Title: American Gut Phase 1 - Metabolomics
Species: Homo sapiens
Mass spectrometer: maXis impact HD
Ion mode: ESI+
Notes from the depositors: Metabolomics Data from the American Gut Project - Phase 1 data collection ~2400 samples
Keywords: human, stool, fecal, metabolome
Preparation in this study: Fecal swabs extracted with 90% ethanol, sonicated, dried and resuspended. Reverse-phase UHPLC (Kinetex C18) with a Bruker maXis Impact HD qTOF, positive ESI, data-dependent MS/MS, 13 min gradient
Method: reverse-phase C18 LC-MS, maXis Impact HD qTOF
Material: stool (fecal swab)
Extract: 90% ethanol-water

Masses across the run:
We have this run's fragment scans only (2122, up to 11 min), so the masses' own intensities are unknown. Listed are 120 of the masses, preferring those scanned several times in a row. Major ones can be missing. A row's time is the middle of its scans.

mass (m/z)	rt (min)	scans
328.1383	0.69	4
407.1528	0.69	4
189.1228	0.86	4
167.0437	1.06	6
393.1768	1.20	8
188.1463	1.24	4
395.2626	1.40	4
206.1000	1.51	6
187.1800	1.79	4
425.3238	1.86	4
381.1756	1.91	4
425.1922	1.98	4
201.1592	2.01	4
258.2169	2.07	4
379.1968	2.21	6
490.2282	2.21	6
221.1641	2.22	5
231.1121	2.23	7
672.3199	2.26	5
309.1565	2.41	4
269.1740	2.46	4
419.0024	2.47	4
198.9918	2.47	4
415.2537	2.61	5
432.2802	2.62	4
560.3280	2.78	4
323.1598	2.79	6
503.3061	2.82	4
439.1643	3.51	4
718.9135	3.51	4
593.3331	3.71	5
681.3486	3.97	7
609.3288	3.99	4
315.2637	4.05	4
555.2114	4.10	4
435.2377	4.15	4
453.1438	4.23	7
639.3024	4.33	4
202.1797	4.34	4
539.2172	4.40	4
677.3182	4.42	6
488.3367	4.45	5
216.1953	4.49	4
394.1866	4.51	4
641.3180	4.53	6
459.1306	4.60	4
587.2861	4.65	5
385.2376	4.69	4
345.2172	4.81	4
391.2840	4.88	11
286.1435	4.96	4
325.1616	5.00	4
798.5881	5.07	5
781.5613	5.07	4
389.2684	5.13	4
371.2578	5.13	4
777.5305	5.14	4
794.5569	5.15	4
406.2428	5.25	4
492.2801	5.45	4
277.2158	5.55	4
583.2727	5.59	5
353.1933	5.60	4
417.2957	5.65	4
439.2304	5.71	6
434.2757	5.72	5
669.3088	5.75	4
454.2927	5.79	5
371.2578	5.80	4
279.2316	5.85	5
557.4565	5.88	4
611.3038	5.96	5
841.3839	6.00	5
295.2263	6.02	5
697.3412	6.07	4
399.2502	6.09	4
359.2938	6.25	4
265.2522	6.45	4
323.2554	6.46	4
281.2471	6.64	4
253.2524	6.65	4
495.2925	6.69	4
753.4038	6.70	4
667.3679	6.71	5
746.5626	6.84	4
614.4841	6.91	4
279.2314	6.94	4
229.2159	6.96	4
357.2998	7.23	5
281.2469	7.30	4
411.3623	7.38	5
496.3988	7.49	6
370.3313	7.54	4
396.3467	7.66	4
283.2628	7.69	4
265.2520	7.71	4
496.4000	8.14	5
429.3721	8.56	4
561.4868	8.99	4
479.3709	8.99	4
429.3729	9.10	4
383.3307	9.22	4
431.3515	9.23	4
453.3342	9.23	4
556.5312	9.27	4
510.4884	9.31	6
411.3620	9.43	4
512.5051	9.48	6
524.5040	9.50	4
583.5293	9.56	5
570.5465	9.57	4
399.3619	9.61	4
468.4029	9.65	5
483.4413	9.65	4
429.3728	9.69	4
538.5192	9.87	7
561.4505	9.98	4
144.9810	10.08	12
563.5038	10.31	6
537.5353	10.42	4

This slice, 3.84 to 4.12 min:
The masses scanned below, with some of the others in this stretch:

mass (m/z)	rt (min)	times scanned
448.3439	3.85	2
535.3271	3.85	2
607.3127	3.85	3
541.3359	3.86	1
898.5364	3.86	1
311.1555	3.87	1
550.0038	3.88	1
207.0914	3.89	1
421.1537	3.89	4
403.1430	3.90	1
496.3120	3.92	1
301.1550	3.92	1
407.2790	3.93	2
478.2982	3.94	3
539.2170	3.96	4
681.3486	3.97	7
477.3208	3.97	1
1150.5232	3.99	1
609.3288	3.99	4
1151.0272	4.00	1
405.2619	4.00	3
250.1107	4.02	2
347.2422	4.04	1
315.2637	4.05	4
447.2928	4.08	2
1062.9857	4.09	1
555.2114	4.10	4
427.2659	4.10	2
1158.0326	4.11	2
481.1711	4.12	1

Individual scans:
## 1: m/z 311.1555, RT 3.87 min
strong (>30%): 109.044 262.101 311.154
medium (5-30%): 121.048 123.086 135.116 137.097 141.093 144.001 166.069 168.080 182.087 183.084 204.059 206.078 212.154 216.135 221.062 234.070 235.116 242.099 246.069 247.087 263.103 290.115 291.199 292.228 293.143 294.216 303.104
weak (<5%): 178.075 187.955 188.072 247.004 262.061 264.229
Tentatively N-desmethyl-citalopram, CNCCCC1(c2ccc(F)cc2)OCc2cc(C#N)ccc21 (C19H19FN2O, [M+H]+).

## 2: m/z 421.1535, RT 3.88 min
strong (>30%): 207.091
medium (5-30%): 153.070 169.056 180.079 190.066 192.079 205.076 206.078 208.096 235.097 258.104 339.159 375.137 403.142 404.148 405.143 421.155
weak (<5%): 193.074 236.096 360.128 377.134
[M+H]+ of C22H21ClN6O. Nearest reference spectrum Losartan Carboxaldehyde, CCCCc1nc(Cl)c(C=O)n1Cc1ccc(-c2ccccc2-c2nn[nH]n2)cc1; the fit is partial, so an isomer is as likely.
Peak formulas, by exact mass: 153.070 = C12H9+ | 180.079 = C13H10N+ | 190.066 = C14H8N+ | 205.076 = C14H9N2+ | 206.078 = C6H13ClN5O+ | 207.091 = C14H11N2+ | 235.097 = C14H11N4+ | 258.104 = C16H17ClN+ | 339.159 = C22H19N4+ (loss of H3ClN2O) | 403.142 = C22H20ClN6+ (loss of H2O) | 421.155 = C22H22ClN6O+ precursor

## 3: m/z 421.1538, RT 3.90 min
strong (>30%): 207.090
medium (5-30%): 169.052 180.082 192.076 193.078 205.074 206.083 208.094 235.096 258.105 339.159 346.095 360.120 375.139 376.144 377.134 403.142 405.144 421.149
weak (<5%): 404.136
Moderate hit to Losartan Carboxaldehyde, CCCCc1nc(Cl)c(C=O)n1Cc1ccc(-c2ccccc2-c2nn[nH]n2)cc1; C22H21ClN6O as [M+H]+. The formula is firmer than the structure. Class: Organoheterocyclic compounds > Azoles.
Peak formulas, by exact mass: 169.052 = C8H10ClN2+ | 205.074 = C14H9N2+ | 206.083 = C14H10N2+• | 207.090 = C14H11N2+ | 235.096 = C14H11N4+ | 258.105 = C16H17ClN+ | 339.159 = C22H19N4+ (loss of H3ClN2O) | 403.142 = C22H20ClN6+ (loss of H2O) | 421.149 = C22H22ClN6O+ precursor

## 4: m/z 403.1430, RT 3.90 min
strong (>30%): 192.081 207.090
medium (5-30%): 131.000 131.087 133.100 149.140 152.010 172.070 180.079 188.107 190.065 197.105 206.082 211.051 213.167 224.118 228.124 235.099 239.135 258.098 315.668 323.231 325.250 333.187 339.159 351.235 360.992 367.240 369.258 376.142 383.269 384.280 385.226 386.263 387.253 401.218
Appears at about the same time as scan 2, and the two masses fit one molecule, C22H21ClN6O, as [M+H]+ there and [M+H-H2O]+ here. Tentatively Losartan Carboxaldehyde, CCCCc1nc(Cl)c(C=O)n1Cc1ccc(-c2ccccc2-c2nn[nH]n2)cc1 (C22H21ClN6O, [M+H-H2O]+). Likely class: Azoles.
Chance of each structure for C22H21ClN6O [M+H-H2O]+: Losartan Carboxaldehyde, CCCCc1nc(Cl)c(C=O)n1Cc1ccc(-c2ccccc2-c2nn[nH]n2)cc1, p=58% | something else, p=42%
Peak formulas, by exact mass: 133.100 = C10H13+ | 180.079 = C13H10N+ | 190.065 = C14H8N+ | 192.081 = C14H10N+ | 197.105 = C13H13N2+ | 207.090 = C14H11N2+ | 224.118 = C14H14N3+ | 228.124 = C12H14N5+ | 339.159 = C22H19N4+ (loss of HClN2)

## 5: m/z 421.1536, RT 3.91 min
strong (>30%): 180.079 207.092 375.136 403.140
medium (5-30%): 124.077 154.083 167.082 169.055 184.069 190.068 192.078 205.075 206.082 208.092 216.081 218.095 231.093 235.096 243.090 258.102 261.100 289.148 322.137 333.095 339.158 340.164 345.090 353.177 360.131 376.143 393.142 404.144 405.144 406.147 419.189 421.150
Tentative: Losartan Carboxaldehyde (C22H21ClN6O, [M+H]+), CCCCc1nc(Cl)c(C=O)n1Cc1ccc(-c2ccccc2-c2nn[nH]n2)cc1, or a close isomer. Class: Organoheterocyclic compounds / Azoles.
Peak formulas, by exact mass: 180.079 = C13H10N+ | 205.075 = C14H9N2+ | 206.082 = C14H10N2+• | 231.093 = C15H16Cl+ | 235.096 = C14H11N4+ | 243.090 = C17H11N2+ | 339.158 = C22H19N4+ (loss of H3ClN2O) | 345.090 = C20H14ClN4+ (loss of C2H8N2O) | 403.140 = C22H20ClN6+ (loss of H2O) | 421.150 = C22H22ClN6O+ precursor

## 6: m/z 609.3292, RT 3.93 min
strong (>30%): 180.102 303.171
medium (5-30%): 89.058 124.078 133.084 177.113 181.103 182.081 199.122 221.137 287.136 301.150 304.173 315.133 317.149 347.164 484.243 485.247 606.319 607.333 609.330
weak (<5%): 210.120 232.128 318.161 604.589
Ion C33H45N4O7+, likely [M+H]+ of C33H44N4O7; structure open. Likely class: Tetrapyrroles and derivatives.
Chance of each structure for C33H44N4O7 [M+H]+: CCC1=C(C)C(Cc2[nH]c(Cc3[nH]c(CC4NC(=O)C(C)=C4CCO)c(C)c3CCC(=O)O)c(CCC(=O)O)c2C)NC1=O, p=12% | CCC1C(=O)NC(Cc2[nH]c(Cc3[nH]c(C=C4NC(=O)C(C)C4CC)c(C)c3CCC(=O)O)c(CCC(=O)O)c2C)C1=CO, p=3% | something else, p=85%
Peak formulas, by exact mass: 180.102 = C10H14NO2+ | 182.081 = C9H12NO3+ | 199.122 = C13H15N2+ | 232.128 = C9H18N3O4+ | 301.150 = C12H21N4O5+ | 315.133 = C17H19N2O4+ | 317.149 = C17H21N2O4+ | 347.164 = C23H23O3+ | 484.243 = C26H34N3O6+ | 609.330 = C33H45N4O7+ precursor

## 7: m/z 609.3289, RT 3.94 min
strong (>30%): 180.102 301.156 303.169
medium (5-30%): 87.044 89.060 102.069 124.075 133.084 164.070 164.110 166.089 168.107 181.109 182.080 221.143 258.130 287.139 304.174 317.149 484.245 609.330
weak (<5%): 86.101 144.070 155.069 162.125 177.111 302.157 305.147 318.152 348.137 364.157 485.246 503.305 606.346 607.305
Ion C33H45N4O7+, likely [M+H]+ of C33H44N4O7; structure open. Likely class: Tetrapyrroles and derivatives.
Chance of each structure for C33H44N4O7 [M+H]+: CCC1=C(C)C(Cc2[nH]c(Cc3[nH]c(CC4NC(=O)C(C)=C4CCO)c(C)c3CCC(=O)O)c(CCC(=O)O)c2C)NC1=O, p=12% | CCC1C(=O)NC(Cc2[nH]c(Cc3[nH]c(C=C4NC(=O)C(C)C4CC)c(C)c3CCC(=O)O)c(CCC(=O)O)c2C)C1=CO, p=3% | something else, p=85%
Peak formulas, by exact mass: 87.044 = C4H7O2+ | 124.075 = C7H10NO+ | 164.070 = C9H10NO2+ | 180.102 = C10H14NO2+ | 181.109 = C8H13N4O+ | 182.080 = C9H12NO3+ | 258.130 = C7H20N3O7+ | 287.139 = C16H19N2O3+ | 301.156 = C17H21N2O3+ | 303.169 = C17H23N2O3+ | 317.149 = C17H21N2O4+ | 609.330 = C33H45N4O7+ precursor

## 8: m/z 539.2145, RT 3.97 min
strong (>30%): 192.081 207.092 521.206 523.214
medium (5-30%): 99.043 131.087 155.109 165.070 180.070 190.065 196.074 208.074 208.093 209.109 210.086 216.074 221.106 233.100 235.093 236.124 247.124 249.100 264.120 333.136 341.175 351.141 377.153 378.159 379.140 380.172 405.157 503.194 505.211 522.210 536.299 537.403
Precursor loses H2O to 521.206, 2 H2O to 503.194. Formula candidates: C24H35N4O8S+ 0.09. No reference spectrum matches.

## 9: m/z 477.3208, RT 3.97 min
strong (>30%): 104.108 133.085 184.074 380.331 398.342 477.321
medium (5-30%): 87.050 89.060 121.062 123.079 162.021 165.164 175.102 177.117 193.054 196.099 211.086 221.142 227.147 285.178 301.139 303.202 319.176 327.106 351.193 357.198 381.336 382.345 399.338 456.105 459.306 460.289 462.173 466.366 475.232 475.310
By mass alone: 165.164 C12H21+, 89.060 C4H9O2+. Formula: undetermined. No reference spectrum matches.

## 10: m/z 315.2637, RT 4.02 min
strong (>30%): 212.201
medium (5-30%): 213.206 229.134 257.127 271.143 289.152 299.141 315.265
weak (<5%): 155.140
Tentatively 2-[3-(decanoylamino)propyl-dimethylazaniumyl]acetate, CCCCCCCCCC(=O)NCCC[N+](C)(C)CC(=O)[O-] (C17H34N2O3, [M+H]+).
Chance of each structure for C17H34N2O3 [M+H]+: 2-[3-(decanoylamino)propyl-dimethylazaniumyl]acetate, CCCCCCCCCC(=O)NCCC[N+](C)(C)CC(=O)[O-], p=67% | something else, p=33%
Peak formulas, by exact mass: 212.201 = C13H26NO+ | 315.265 = C17H35N2O3+ precursor

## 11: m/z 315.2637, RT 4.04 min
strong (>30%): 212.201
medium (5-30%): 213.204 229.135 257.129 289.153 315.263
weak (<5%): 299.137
Ion formula probably C17H35N2O3+. This scan alone may not settle the call.
Peak formulas, by exact mass: 212.201 = C13H26NO+ | 315.263 = C17H35N2O3+ precursor

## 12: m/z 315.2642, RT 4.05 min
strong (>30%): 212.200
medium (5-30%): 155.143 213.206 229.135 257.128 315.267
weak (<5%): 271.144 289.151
Ion formula probably C17H35N2O3+. This scan alone may not settle the call.
Peak formulas, by exact mass: 155.143 = C10H19O+ | 212.200 = C13H26NO+

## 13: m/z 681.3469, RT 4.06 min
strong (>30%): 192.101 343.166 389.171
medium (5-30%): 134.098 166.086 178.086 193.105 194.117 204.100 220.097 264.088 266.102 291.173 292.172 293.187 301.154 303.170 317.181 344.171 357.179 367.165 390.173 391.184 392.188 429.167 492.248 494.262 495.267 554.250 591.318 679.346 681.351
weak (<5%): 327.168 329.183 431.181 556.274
Ion formula probably C36H49N4O9+.
Peak formulas, by exact mass: 166.086 = C9H12NO2+ | 178.086 = C10H12NO2+ | 192.101 = C11H14NO2+ | 194.117 = C11H16NO2+ | 220.097 = C12H14NO3+ | 264.088 = C13H14NO5+ | 266.102 = C13H16NO5+ | 291.173 = C21H23O+ | 293.187 = C16H25N2O3+ | 301.154 = C17H21N2O3+ | 303.170 = C17H23N2O3+ | 317.181 = C13H25N4O5+ | 327.168 = C19H23N2O3+ | 357.179 = C20H25N2O4+ | 367.165 = C21H23N2O4+ | 494.262 = C28H36N3O5+ | 495.267 = C25H39N2O8+ | 591.318 = C33H43N4O6+ (loss of C3H6O3)

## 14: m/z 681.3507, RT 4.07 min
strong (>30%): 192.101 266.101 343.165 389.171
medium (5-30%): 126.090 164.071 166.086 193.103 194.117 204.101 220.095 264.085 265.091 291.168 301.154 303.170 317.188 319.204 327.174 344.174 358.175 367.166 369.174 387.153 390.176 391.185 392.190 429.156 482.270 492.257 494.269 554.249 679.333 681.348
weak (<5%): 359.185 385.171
Ion formula probably C36H49N4O9+.
Peak formulas, by exact mass: 164.071 = C9H10NO2+ | 166.086 = C9H12NO2+ | 192.101 = C11H14NO2+ | 194.117 = C11H16NO2+ | 204.101 = C12H14NO2+ | 264.085 = C13H14NO5+ | 266.101 = C13H16NO5+ | 291.168 = C16H23N2O3+ | 301.154 = C17H21N2O3+ | 303.170 = C17H23N2O3+ | 317.188 = C23H25O+ | 319.204 = C23H27O+ | 343.165 = C19H23N2O4+ | 344.174 = C22H22N3O+ | 358.175 = C19H24N3O4+ | 369.174 = C16H25N4O6+ | 385.171 = C16H25N4O7+ | 387.153 = C20H23N2O6+ | 389.171 = C20H25N2O6+ | 391.185 = C20H27N2O6+ | 492.257 = C26H38NO8+ | 494.269 = C33H36NO3+ | 681.348 = C36H49N4O9+ precursor

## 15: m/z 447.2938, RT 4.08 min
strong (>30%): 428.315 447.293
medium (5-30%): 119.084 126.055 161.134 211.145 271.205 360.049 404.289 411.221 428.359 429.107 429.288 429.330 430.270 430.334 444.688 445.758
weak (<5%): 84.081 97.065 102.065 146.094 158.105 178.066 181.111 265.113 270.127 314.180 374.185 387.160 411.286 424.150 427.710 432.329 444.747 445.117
Precursor loses HNCO to 404.289. By mass alone: 97.065 C6H9O+, 84.081 C5H10N+. Formula: undetermined. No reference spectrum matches.

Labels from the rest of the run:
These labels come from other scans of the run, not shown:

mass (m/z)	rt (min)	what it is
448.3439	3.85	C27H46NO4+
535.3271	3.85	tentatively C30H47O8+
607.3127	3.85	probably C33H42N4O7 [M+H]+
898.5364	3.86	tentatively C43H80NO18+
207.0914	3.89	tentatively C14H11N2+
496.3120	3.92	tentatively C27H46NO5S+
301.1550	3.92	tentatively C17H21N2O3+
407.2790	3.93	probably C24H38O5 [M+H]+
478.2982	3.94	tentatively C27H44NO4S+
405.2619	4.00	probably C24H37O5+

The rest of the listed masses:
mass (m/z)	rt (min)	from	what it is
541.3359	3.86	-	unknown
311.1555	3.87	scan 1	tentatively N-desmethyl-citalopram, C19H19FN2O [M+H]+
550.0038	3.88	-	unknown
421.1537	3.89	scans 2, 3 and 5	tentatively Losartan Carboxaldehyde or an isomer, C22H21ClN6O [M+H]+
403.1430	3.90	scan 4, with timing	probably [M+H-H2O]+ of the molecule that gives 421.1537 (tentatively Losartan Carboxaldehyde or an isomer)
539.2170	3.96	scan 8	unknown
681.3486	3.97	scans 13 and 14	tentatively C36H49N4O9+
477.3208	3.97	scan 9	unknown
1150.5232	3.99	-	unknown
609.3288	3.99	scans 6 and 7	probably C33H44N4O7 [M+H]+
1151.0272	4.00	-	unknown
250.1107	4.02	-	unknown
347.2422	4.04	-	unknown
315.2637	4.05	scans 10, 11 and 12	tentatively 2-[3-(decanoylamino)propyl-dimethylazaniumyl]acetate, C17H34N2O3 [M+H]+, usually a lab contaminant
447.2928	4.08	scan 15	unknown
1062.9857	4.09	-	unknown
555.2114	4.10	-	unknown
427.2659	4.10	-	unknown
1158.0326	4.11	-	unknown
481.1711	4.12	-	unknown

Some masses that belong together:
- At 3.89 min, 2 masses probably come from one molecule, tentatively Losartan Carboxaldehyde or an isomer (C22H21ClN6O): 421.1537 [M+H]+ and 403.1430 [M+H-H2O]+.